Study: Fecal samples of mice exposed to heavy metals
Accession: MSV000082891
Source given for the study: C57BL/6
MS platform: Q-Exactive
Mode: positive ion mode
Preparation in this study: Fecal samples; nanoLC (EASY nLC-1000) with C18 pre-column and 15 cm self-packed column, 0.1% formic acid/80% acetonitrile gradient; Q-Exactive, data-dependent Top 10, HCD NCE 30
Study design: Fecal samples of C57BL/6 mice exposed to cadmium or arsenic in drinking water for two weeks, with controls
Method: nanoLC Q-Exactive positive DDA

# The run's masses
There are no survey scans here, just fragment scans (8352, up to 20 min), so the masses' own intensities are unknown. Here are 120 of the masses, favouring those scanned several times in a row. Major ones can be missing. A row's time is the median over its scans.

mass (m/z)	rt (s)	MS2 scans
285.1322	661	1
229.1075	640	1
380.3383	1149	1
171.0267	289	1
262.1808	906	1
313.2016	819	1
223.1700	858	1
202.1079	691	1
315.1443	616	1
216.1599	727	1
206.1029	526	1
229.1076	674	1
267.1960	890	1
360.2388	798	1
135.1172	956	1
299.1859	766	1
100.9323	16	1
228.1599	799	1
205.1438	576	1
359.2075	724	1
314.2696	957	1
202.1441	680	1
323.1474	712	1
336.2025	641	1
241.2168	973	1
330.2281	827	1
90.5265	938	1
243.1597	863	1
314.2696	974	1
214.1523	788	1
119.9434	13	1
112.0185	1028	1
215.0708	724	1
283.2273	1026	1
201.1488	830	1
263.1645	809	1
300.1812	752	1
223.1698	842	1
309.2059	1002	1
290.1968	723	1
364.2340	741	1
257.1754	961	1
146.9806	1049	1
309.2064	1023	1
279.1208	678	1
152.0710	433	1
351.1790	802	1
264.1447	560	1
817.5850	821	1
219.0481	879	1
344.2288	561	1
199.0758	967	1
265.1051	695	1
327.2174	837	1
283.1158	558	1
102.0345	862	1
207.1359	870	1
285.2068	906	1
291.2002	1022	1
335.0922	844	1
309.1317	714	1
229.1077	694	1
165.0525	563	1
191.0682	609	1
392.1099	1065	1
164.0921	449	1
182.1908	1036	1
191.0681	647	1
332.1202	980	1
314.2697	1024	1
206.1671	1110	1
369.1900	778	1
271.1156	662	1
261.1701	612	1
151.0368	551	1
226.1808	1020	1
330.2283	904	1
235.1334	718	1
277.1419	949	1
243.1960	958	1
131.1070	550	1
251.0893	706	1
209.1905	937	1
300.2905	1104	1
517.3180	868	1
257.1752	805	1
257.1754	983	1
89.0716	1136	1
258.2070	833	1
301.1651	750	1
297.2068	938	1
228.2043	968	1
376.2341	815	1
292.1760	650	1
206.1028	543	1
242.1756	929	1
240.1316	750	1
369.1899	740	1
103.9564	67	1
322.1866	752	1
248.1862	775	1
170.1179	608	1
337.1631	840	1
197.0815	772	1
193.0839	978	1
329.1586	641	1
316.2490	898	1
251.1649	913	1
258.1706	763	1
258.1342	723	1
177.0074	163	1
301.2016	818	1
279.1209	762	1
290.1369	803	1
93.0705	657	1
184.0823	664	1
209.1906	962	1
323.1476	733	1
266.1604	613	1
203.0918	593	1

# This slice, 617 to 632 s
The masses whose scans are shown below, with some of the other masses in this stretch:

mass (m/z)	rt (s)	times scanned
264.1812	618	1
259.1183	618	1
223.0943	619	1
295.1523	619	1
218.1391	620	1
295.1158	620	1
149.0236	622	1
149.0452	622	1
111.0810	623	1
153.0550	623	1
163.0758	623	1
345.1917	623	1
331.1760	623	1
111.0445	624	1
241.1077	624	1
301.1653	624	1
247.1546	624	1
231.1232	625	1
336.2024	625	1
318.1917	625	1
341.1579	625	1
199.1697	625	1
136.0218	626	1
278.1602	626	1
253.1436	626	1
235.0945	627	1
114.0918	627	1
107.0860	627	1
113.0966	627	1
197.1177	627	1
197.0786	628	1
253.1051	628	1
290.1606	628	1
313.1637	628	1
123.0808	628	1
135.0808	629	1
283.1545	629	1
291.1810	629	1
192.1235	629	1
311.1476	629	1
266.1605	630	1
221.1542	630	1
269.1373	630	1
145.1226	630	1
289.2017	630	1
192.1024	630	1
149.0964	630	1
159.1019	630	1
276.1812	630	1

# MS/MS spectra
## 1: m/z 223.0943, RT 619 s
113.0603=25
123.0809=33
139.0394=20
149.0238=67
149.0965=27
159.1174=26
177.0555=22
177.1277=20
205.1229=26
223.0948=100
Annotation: Ion formula probably C10H16NaO4+. (p = 0.55).
Peaks:
223.0948 C10H16NaO4+ precursor
149.0965 C10H13O+
139.0394 C7H7O3+
113.0603 C6H9O2+

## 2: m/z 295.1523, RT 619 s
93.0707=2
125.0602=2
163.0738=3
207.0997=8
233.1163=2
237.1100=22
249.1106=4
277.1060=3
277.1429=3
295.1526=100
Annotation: Ion formula C14H24NaO5+; adduct and structure open. This ion alone may not settle the call. (p = 0.96).
Peaks:
295.1526 C14H24NaO5+ precursor
277.1429 C14H22NaO4+
249.1106 C12H18NaO4+
237.1100 C11H18NaO4+
233.1163 C12H18NaO3+
207.0997 C10H16NaO3+
163.0738 C8H12NaO2+
125.0602 C7H9O2+
93.0707 C7H9+

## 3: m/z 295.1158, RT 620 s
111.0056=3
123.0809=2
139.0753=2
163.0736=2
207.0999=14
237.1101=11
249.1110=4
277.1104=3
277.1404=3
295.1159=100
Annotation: Ion formula C13H20NaO6+; adduct and structure open. This ion alone may not settle the call. (p = 0.97).
Peaks:
295.1159 C13H20NaO6+ precursor
249.1110 C12H18NaO4+
237.1101 C11H18NaO4+
207.0999 C10H16NaO3+
163.0736 C8H12NaO2+
139.0753 C8H11O2+
111.0056 C3H4NaO3+

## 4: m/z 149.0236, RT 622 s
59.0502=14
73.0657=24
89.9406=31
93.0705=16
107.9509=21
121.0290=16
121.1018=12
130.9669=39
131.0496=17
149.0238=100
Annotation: Ion formula probably C8H5O3+.

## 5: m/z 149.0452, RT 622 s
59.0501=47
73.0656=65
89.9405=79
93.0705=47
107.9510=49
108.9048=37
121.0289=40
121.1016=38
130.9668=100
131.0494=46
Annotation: Fragments with one fitting formula: 73.0656 C4H9O+, 59.0501 C3H7O+. Formula: undetermined. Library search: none.

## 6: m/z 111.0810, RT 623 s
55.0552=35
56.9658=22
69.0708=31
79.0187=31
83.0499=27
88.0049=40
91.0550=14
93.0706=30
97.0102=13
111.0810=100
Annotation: Ion C7H11O+, likely [M+H]+ of C7H10O; structure open. (p = 0.78).
Peaks:
111.0810 C7H11O+ precursor
93.0706 C7H9+
83.0499 C5H7O+
69.0708 C5H9+
55.0552 C4H7+

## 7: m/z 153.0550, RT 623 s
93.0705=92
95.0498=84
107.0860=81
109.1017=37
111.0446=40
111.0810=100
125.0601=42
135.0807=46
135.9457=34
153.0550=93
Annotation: Ion formula C8H9O3+; adduct and structure open. (p = 1.00).
Peaks:
153.0550 C8H9O3+ precursor
125.0601 C7H9O2+
111.0446 C6H7O2+
95.0498 C6H7O+

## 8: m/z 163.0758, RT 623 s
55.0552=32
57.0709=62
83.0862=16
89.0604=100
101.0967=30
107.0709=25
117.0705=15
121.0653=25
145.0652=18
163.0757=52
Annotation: Ion formula C10H11O2+; adduct and structure open.

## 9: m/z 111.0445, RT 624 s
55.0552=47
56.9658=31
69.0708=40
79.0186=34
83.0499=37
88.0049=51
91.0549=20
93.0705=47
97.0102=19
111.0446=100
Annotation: Ion C6H7O2+, likely [M+H]+ of C6H6O2; structure open.

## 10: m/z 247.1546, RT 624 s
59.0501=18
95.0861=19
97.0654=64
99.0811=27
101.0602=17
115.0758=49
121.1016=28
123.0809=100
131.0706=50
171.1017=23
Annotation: Ion C12H23O5+, likely [M+H]+ of C12H22O5; structure open. (p = 0.86).
Peaks:
171.1017 C9H15O3+
131.0706 C6H11O3+
121.1016 C9H13+
115.0758 C6H11O2+
101.0602 C5H9O2+
99.0811 C6H11O+
97.0654 C6H9O+
95.0861 C7H11+
59.0501 C3H7O+

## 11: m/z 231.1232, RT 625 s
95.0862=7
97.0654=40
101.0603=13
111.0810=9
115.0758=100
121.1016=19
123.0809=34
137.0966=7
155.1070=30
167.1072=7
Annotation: Ion C11H19O5+, likely [M+H]+ of C11H18O5; structure open. (p = 0.80).
Peaks:
167.1072 C10H15O2+
155.1070 C9H15O2+
137.0966 C9H13O+
121.1016 C9H13+
115.0758 C6H11O2+
111.0810 C7H11O+
101.0603 C5H9O2+
97.0654 C6H9O+
95.0862 C7H11+

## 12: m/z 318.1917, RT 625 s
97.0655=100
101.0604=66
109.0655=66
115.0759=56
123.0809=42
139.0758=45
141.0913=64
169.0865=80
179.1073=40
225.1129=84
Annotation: Ion C15H28NO6+, likely [M+NH4]+ of C15H24O6; structure open. (p = 0.88).
Peaks:
225.1129 C12H17O4+
169.0865 C9H13O3+
141.0913 C8H13O2+
139.0758 C8H11O2+
115.0759 C6H11O2+
109.0655 C7H9O+
101.0604 C5H9O2+
97.0655 C6H9O+

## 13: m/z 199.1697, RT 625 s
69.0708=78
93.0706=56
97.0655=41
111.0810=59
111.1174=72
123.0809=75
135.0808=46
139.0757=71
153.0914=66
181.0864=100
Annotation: Ion formula C12H23O2+; adduct and structure open. (p = 1.00). Likely class: Lactones.
Peaks:
111.1174 C8H15+
111.0810 C7H11O+
97.0655 C6H9O+
93.0706 C7H9+
69.0708 C5H9+

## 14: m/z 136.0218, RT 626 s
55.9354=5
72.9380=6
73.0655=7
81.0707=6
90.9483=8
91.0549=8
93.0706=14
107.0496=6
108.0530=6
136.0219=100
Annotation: Ion formula probably C7H6NS+. The call may need more than this one scan.

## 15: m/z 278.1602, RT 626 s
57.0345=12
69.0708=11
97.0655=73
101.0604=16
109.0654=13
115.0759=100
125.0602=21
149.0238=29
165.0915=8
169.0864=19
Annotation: Ion C12H24NO6+, likely [M+NH4]+ of C12H20O6; structure open. (p = 0.91).
Peaks:
169.0864 C9H13O3+
165.0915 C10H13O2+
149.0238 C8H5O3+
125.0602 C7H9O2+
115.0759 C6H11O2+
109.0654 C7H9O+
101.0604 C5H9O2+
97.0655 C6H9O+
69.0708 C5H9+
57.0345 C3H5O+

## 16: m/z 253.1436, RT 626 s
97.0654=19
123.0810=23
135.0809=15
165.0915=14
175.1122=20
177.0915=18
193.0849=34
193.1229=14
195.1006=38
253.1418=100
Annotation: Ion C12H22NaO4+, likely [M+Na]+ of C12H22O4; structure open. (p = 0.72).
Peaks:
253.1418 C12H22NaO4+ precursor
195.1006 C9H16NaO3+
193.1229 C12H17O2+
193.0849 C9H14NaO3+
175.1122 C12H15O+
165.0915 C10H13O2+
135.0809 C9H11O+
97.0654 C6H9O+

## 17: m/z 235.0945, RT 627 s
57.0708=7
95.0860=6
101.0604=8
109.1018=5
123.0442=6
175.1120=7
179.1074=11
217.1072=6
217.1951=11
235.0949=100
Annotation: Ion formula C11H16NaO4+; adduct and structure open. This ion alone may not settle the call. (p = 0.92).
Peaks:
235.0949 C11H16NaO4+ precursor
123.0442 C7H7O2+
109.1018 C8H13+
101.0604 C5H9O2+
95.0860 C7H11+
57.0708 C4H9+

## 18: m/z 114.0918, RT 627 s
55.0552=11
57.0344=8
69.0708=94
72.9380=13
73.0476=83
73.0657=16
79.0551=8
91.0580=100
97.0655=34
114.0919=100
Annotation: Ion formula C6H12NO+; adduct and structure open.

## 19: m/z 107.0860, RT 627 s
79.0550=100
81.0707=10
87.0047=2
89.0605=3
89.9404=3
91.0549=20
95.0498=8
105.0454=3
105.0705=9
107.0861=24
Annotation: Ion formula probably C8H11+. (p = 0.82).
Peaks:
107.0861 C8H11+ precursor
91.0549 C7H7+
81.0707 C6H9+
79.0550 C6H7+

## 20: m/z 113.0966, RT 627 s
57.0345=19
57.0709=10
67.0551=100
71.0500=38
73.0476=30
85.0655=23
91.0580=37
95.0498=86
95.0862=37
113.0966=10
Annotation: Ion C7H13O+, likely [M+H]+ of C7H12O; structure open. (p = 0.77).
Peaks:
113.0966 C7H13O+ precursor
95.0862 C7H11+
85.0655 C5H9O+
71.0500 C4H7O+
67.0551 C5H7+
57.0709 C4H9+
57.0345 C3H5O+
Possible structures for C7H12O [M+H]+ (probability):
0.08 4-Heptenal, CCC=CCCC=O
0.04 1-Hepten-3-one, C=CC(=O)CCCC
0.04 3-ethylpenta-1,4-dien-3-ol, C=CC(O)(C=C)CC
0.03 1,6-Heptadien-4-ol, C=CCC(O)CC=C
0.81 something else

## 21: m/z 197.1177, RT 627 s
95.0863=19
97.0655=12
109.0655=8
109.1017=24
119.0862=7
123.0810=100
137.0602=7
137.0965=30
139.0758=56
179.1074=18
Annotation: Ion formula C11H17O3+; adduct and structure open. (p = 0.99).
Peaks:
179.1074 C11H15O2+
139.0758 C8H11O2+
137.0965 C9H13O+
137.0602 C8H9O2+
119.0862 C9H11+
109.1017 C8H13+
109.0655 C7H9O+
97.0655 C6H9O+
95.0863 C7H11+

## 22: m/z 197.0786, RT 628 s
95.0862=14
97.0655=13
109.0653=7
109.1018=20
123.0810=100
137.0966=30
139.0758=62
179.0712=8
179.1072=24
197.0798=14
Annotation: Ion C8H14NaO4+, likely [M+Na]+ of C8H14O4; structure open. (p = 0.73).
Peaks:
197.0798 C8H14NaO4+ precursor
139.0758 C8H11O2+
109.0653 C7H9O+
97.0655 C6H9O+
95.0862 C7H11+

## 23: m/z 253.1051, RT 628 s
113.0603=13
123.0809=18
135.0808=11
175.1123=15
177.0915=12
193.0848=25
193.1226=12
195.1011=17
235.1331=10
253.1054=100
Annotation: Ion C11H18NaO5+, likely [M+Na]+ of C11H18O5; structure open. (p = 0.82).
Peaks:
253.1054 C11H18NaO5+ precursor
195.1011 C9H16NaO3+
193.0848 C9H14NaO3+
177.0915 C11H13O2+
135.0808 C9H11O+
113.0603 C6H9O2+

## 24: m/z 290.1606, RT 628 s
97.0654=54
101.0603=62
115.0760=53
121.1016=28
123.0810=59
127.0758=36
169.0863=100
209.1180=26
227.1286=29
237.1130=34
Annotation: Ion formula C13H24NO6+; adduct and structure open. (p = 0.98).
Peaks:
237.1130 C13H17O4+
227.1286 C12H19O4+
209.1180 C12H17O3+
169.0863 C9H13O3+
127.0758 C7H11O2+
121.1016 C9H13+
115.0760 C6H11O2+
101.0603 C5H9O2+
97.0654 C6H9O+

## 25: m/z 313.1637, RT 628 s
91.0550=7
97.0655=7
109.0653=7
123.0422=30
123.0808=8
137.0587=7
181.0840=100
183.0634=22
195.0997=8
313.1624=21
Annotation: Ion C14H26NaO6+, likely [M+Na]+ of C14H26O6; structure open. (p = 0.74).
Peaks:
313.1624 C14H26NaO6+ precursor
195.0997 C9H16NaO3+
183.0634 C7H12NaO4+
181.0840 C8H14NaO3+
137.0587 C6H10NaO2+
123.0422 C5H8NaO2+
109.0653 C7H9O+
97.0655 C6H9O+
91.0550 C7H7+

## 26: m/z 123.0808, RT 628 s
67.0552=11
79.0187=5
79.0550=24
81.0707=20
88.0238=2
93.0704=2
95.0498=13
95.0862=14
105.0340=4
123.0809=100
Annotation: Ion formula C8H11O+; adduct and structure open. (p = 1.00).
Peaks:
95.0862 C7H11+
95.0498 C6H7O+
93.0704 C7H9+
81.0707 C6H9+
79.0550 C6H7+
79.0187 C5H3O+
67.0552 C5H7+

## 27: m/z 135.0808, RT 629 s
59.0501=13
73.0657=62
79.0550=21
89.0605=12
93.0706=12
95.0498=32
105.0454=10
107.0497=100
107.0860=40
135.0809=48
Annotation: Ion formula C9H11O+; adduct and structure open. (p = 1.00).
Peaks:
135.0809 C9H11O+ precursor
107.0860 C8H11+
107.0497 C7H7O+
95.0498 C6H7O+
93.0706 C7H9+
79.0550 C6H7+
59.0501 C3H7O+

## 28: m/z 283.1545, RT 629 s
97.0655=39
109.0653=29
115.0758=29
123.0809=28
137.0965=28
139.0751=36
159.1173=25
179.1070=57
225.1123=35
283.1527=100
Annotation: Neutral losses: C6H10O4 to 137.0965. Fragments with one fitting formula: 159.1173 C12H15+, 97.0655 C6H9O+. Formula: undetermined. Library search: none.

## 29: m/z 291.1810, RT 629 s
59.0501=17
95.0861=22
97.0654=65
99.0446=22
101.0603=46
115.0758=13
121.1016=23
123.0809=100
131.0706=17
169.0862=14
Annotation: Ion C14H27O6+, likely [M+H]+ of C14H26O6; structure open. This ion alone may not settle the call. (p = 0.74).
Peaks:
131.0706 C6H11O3+
121.1016 C9H13+
115.0758 C6H11O2+
101.0603 C5H9O2+
99.0446 C5H7O2+
97.0654 C6H9O+
95.0861 C7H11+
59.0501 C3H7O+

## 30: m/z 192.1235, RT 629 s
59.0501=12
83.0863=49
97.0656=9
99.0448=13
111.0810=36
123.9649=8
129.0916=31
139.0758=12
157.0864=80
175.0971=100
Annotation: Ion C8H18NO4+, likely [M+NH4]+ of C8H14O4; structure open. (p = 0.95).
Peaks:
175.0971 C8H15O4+
157.0864 C8H13O3+
139.0758 C8H11O2+
129.0916 C7H13O2+
111.0810 C7H11O+
99.0448 C5H7O2+
97.0656 C6H9O+
83.0863 C6H11+
59.0501 C3H7O+

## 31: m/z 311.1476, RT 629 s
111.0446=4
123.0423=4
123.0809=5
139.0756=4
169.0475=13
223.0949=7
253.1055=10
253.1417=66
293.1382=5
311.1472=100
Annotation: Ion formula probably C14H24NaO6+. (p = 0.54).
Peaks:
311.1472 C14H24NaO6+ precursor
293.1382 C14H22NaO5+
253.1417 C12H22NaO4+
253.1055 C11H18NaO5+
223.0949 C10H16NaO4+
169.0475 C6H10NaO4+
139.0756 C8H11O2+
123.0423 C5H8NaO2+
111.0446 C6H7O2+

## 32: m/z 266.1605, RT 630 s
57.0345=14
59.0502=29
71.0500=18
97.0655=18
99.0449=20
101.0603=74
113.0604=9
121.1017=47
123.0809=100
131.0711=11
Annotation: Ion C11H24NO6+, likely [M+NH4]+ of C11H20O6; structure open. (p = 0.91).
Peaks:
131.0711 C6H11O3+
121.1017 C9H13+
113.0604 C6H9O2+
101.0603 C5H9O2+
99.0449 C5H7O2+
97.0655 C6H9O+
71.0500 C4H7O+
59.0502 C3H7O+
57.0345 C3H5O+

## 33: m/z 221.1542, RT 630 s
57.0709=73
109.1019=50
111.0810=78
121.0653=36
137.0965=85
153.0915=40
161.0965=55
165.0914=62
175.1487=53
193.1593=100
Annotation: Ion formula C14H21O2+; adduct and structure open. (p = 1.00).
Peaks:
193.1593 C13H21O+
175.1487 C13H19+
165.0914 C10H13O2+
161.0965 C11H13O+
153.0915 C9H13O2+
137.0965 C9H13O+
121.0653 C8H9O+
111.0810 C7H11O+
109.1019 C8H13+
57.0709 C4H9+

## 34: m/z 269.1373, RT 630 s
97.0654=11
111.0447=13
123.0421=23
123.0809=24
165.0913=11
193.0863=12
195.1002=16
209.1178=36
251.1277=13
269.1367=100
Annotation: Ion formula probably C12H22NaO5+. This ion alone may not settle the call. (p = 0.69).
Peaks:
269.1367 C12H22NaO5+ precursor
251.1277 C12H20NaO4+
209.1178 C12H17O3+
195.1002 C9H16NaO3+
165.0913 C10H13O2+
123.0421 C5H8NaO2+
111.0447 C6H7O2+
97.0654 C6H9O+

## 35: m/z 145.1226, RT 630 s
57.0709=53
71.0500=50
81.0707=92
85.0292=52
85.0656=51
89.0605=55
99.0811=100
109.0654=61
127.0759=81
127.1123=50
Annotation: Ion C8H17O2+, likely [M+H]+ of C8H16O2; structure open. (p = 0.98).
Peaks:
127.1123 C8H15O+
99.0811 C6H11O+
85.0656 C5H9O+
81.0707 C6H9+
71.0500 C4H7O+
57.0709 C4H9+
Possible structures for C8H16O2 [M+H]+ (probability):
0.10 octanoate, CCCCCCCC(=O)O
0.90 something else

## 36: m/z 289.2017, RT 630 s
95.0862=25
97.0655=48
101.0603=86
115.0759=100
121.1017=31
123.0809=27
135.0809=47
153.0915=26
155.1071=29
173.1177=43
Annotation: Ion formula probably C15H29O5+. (p = 0.90).
Peaks:
173.1177 C9H17O3+
155.1071 C9H15O2+
153.0915 C9H13O2+
135.0809 C9H11O+
121.1017 C9H13+
115.0759 C6H11O2+
101.0603 C5H9O2+
97.0655 C6H9O+
95.0862 C7H11+

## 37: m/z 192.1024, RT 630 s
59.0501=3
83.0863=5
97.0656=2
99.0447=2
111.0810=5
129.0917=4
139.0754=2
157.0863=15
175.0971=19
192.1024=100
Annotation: Ion formula probably C11H14NO2+.

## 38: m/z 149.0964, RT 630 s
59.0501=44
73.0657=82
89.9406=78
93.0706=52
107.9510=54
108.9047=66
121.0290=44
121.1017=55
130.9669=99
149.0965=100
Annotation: Ion formula C10H13O+; adduct and structure open. This scan alone may not settle the call.

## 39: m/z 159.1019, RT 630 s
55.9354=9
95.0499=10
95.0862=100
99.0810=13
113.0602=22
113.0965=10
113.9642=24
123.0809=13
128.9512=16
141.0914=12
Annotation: Ion formula C8H15O3+; adduct and structure open. (p = 0.98).
Peaks:
141.0914 C8H13O2+
113.0965 C7H13O+
113.0602 C6H9O2+
99.0810 C6H11O+
95.0862 C7H11+
95.0499 C6H7O+

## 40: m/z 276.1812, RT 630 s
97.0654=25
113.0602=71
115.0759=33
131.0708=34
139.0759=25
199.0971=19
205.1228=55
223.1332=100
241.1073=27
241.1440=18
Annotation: Ion C13H26NO5+, likely [M+NH4]+ of C13H22O5; structure open. (p = 0.86).
Peaks:
241.1440 C13H21O4+
223.1332 C13H19O3+
205.1228 C13H17O2+
199.0971 C10H15O4+
139.0759 C8H11O2+
131.0708 C6H11O3+
115.0759 C6H11O2+
113.0602 C6H9O2+
97.0654 C6H9O+

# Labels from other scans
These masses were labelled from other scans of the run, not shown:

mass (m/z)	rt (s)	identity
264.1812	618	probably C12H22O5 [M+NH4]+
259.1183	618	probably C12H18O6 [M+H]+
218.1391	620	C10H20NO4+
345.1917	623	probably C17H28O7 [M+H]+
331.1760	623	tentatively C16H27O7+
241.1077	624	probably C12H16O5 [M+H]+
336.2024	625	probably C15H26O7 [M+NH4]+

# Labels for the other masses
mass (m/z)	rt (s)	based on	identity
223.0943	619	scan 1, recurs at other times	tentatively C10H16NaO4+ (perhaps background, or a peak's tail)
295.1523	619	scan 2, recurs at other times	probably C14H24NaO5+ (perhaps background, or a peak's tail)
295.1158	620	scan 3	probably C13H20NaO6+
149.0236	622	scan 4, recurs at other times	tentatively C8H5O3+ (perhaps background, or a peak's tail)
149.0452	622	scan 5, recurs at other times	unknown (perhaps background, or a peak's tail)
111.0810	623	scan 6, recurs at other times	probably C7H10O [M+H]+ (perhaps background, or a peak's tail)
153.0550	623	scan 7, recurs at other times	C8H9O3+ (perhaps background, or a peak's tail)
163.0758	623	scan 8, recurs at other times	probably C10H11O2+ (perhaps background, or a peak's tail)
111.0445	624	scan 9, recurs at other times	probably C6H6O2 [M+H]+ (perhaps background, or a peak's tail)
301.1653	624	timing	probably [M+H-H2O]+ of the molecule that gives 336.2024 (C15H26O7)
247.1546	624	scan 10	probably C12H22O5 [M+H]+
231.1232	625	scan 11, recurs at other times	probably C11H18O5 [M+H]+ (perhaps background, or a peak's tail)
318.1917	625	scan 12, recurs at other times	probably C15H24O6 [M+NH4]+ (perhaps background, or a peak's tail)
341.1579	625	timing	probably [M+Na]+ of the molecule that gives 336.2024 (C15H26O7)
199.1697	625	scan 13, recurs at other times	C12H23O2+ (perhaps background, or a peak's tail)
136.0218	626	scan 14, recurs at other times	tentatively C7H6NS+ (perhaps background, or a peak's tail)
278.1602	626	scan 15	probably C12H20O6 [M+NH4]+
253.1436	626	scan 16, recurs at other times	probably C12H22O4 [M+Na]+ (perhaps background, or a peak's tail)
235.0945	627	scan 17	probably C11H16NaO4+, in a PEG-type series, so probably a contaminant
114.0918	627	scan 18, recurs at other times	probably C6H12NO+ (perhaps background, or a peak's tail)
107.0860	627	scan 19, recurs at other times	tentatively C8H11+ (perhaps background, or a peak's tail)
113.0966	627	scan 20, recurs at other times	probably C7H12O [M+H]+ (perhaps background, or a peak's tail)
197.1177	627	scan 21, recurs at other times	C11H17O3+ (perhaps background, or a peak's tail)
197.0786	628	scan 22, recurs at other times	probably C8H14O4 [M+Na]+ (perhaps background, or a peak's tail)
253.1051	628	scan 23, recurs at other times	probably C11H18O5 [M+Na]+ (perhaps background, or a peak's tail)
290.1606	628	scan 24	C13H24NO6+
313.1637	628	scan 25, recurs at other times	probably C14H26O6 [M+Na]+ (perhaps background, or a peak's tail)
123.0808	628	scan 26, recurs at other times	C8H11O+ (perhaps background, or a peak's tail)
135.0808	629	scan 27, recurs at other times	C9H11O+ (perhaps background, or a peak's tail)
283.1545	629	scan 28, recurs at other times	unknown (perhaps background, or a peak's tail)
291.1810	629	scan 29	probably C14H26O6 [M+H]+
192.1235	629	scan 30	probably C8H14O4 [M+NH4]+
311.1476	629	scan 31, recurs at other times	tentatively C14H24NaO6+ (perhaps background, or a peak's tail)
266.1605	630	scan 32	probably C11H20O6 [M+NH4]+
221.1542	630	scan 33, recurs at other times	C14H21O2+ (perhaps background, or a peak's tail)
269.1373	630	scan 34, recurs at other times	tentatively C12H22NaO5+ (perhaps background, or a peak's tail)
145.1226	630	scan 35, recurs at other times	probably C8H16O2 [M+H]+ (perhaps background, or a peak's tail)
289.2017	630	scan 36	tentatively C15H29O5+
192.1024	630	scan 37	tentatively C11H14NO2+
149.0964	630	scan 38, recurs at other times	probably C10H13O+ (perhaps background, or a peak's tail)
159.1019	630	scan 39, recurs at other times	C8H15O3+ (perhaps background, or a peak's tail)
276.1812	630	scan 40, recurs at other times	probably C13H22O5 [M+NH4]+ (perhaps background, or a peak's tail)

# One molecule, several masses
- At 625 s, 3 masses probably come from one molecule, C15H26O7: 336.2024 [M+NH4]+, 341.1579 [M+Na]+ and 301.1653 [M+H-H2O]+.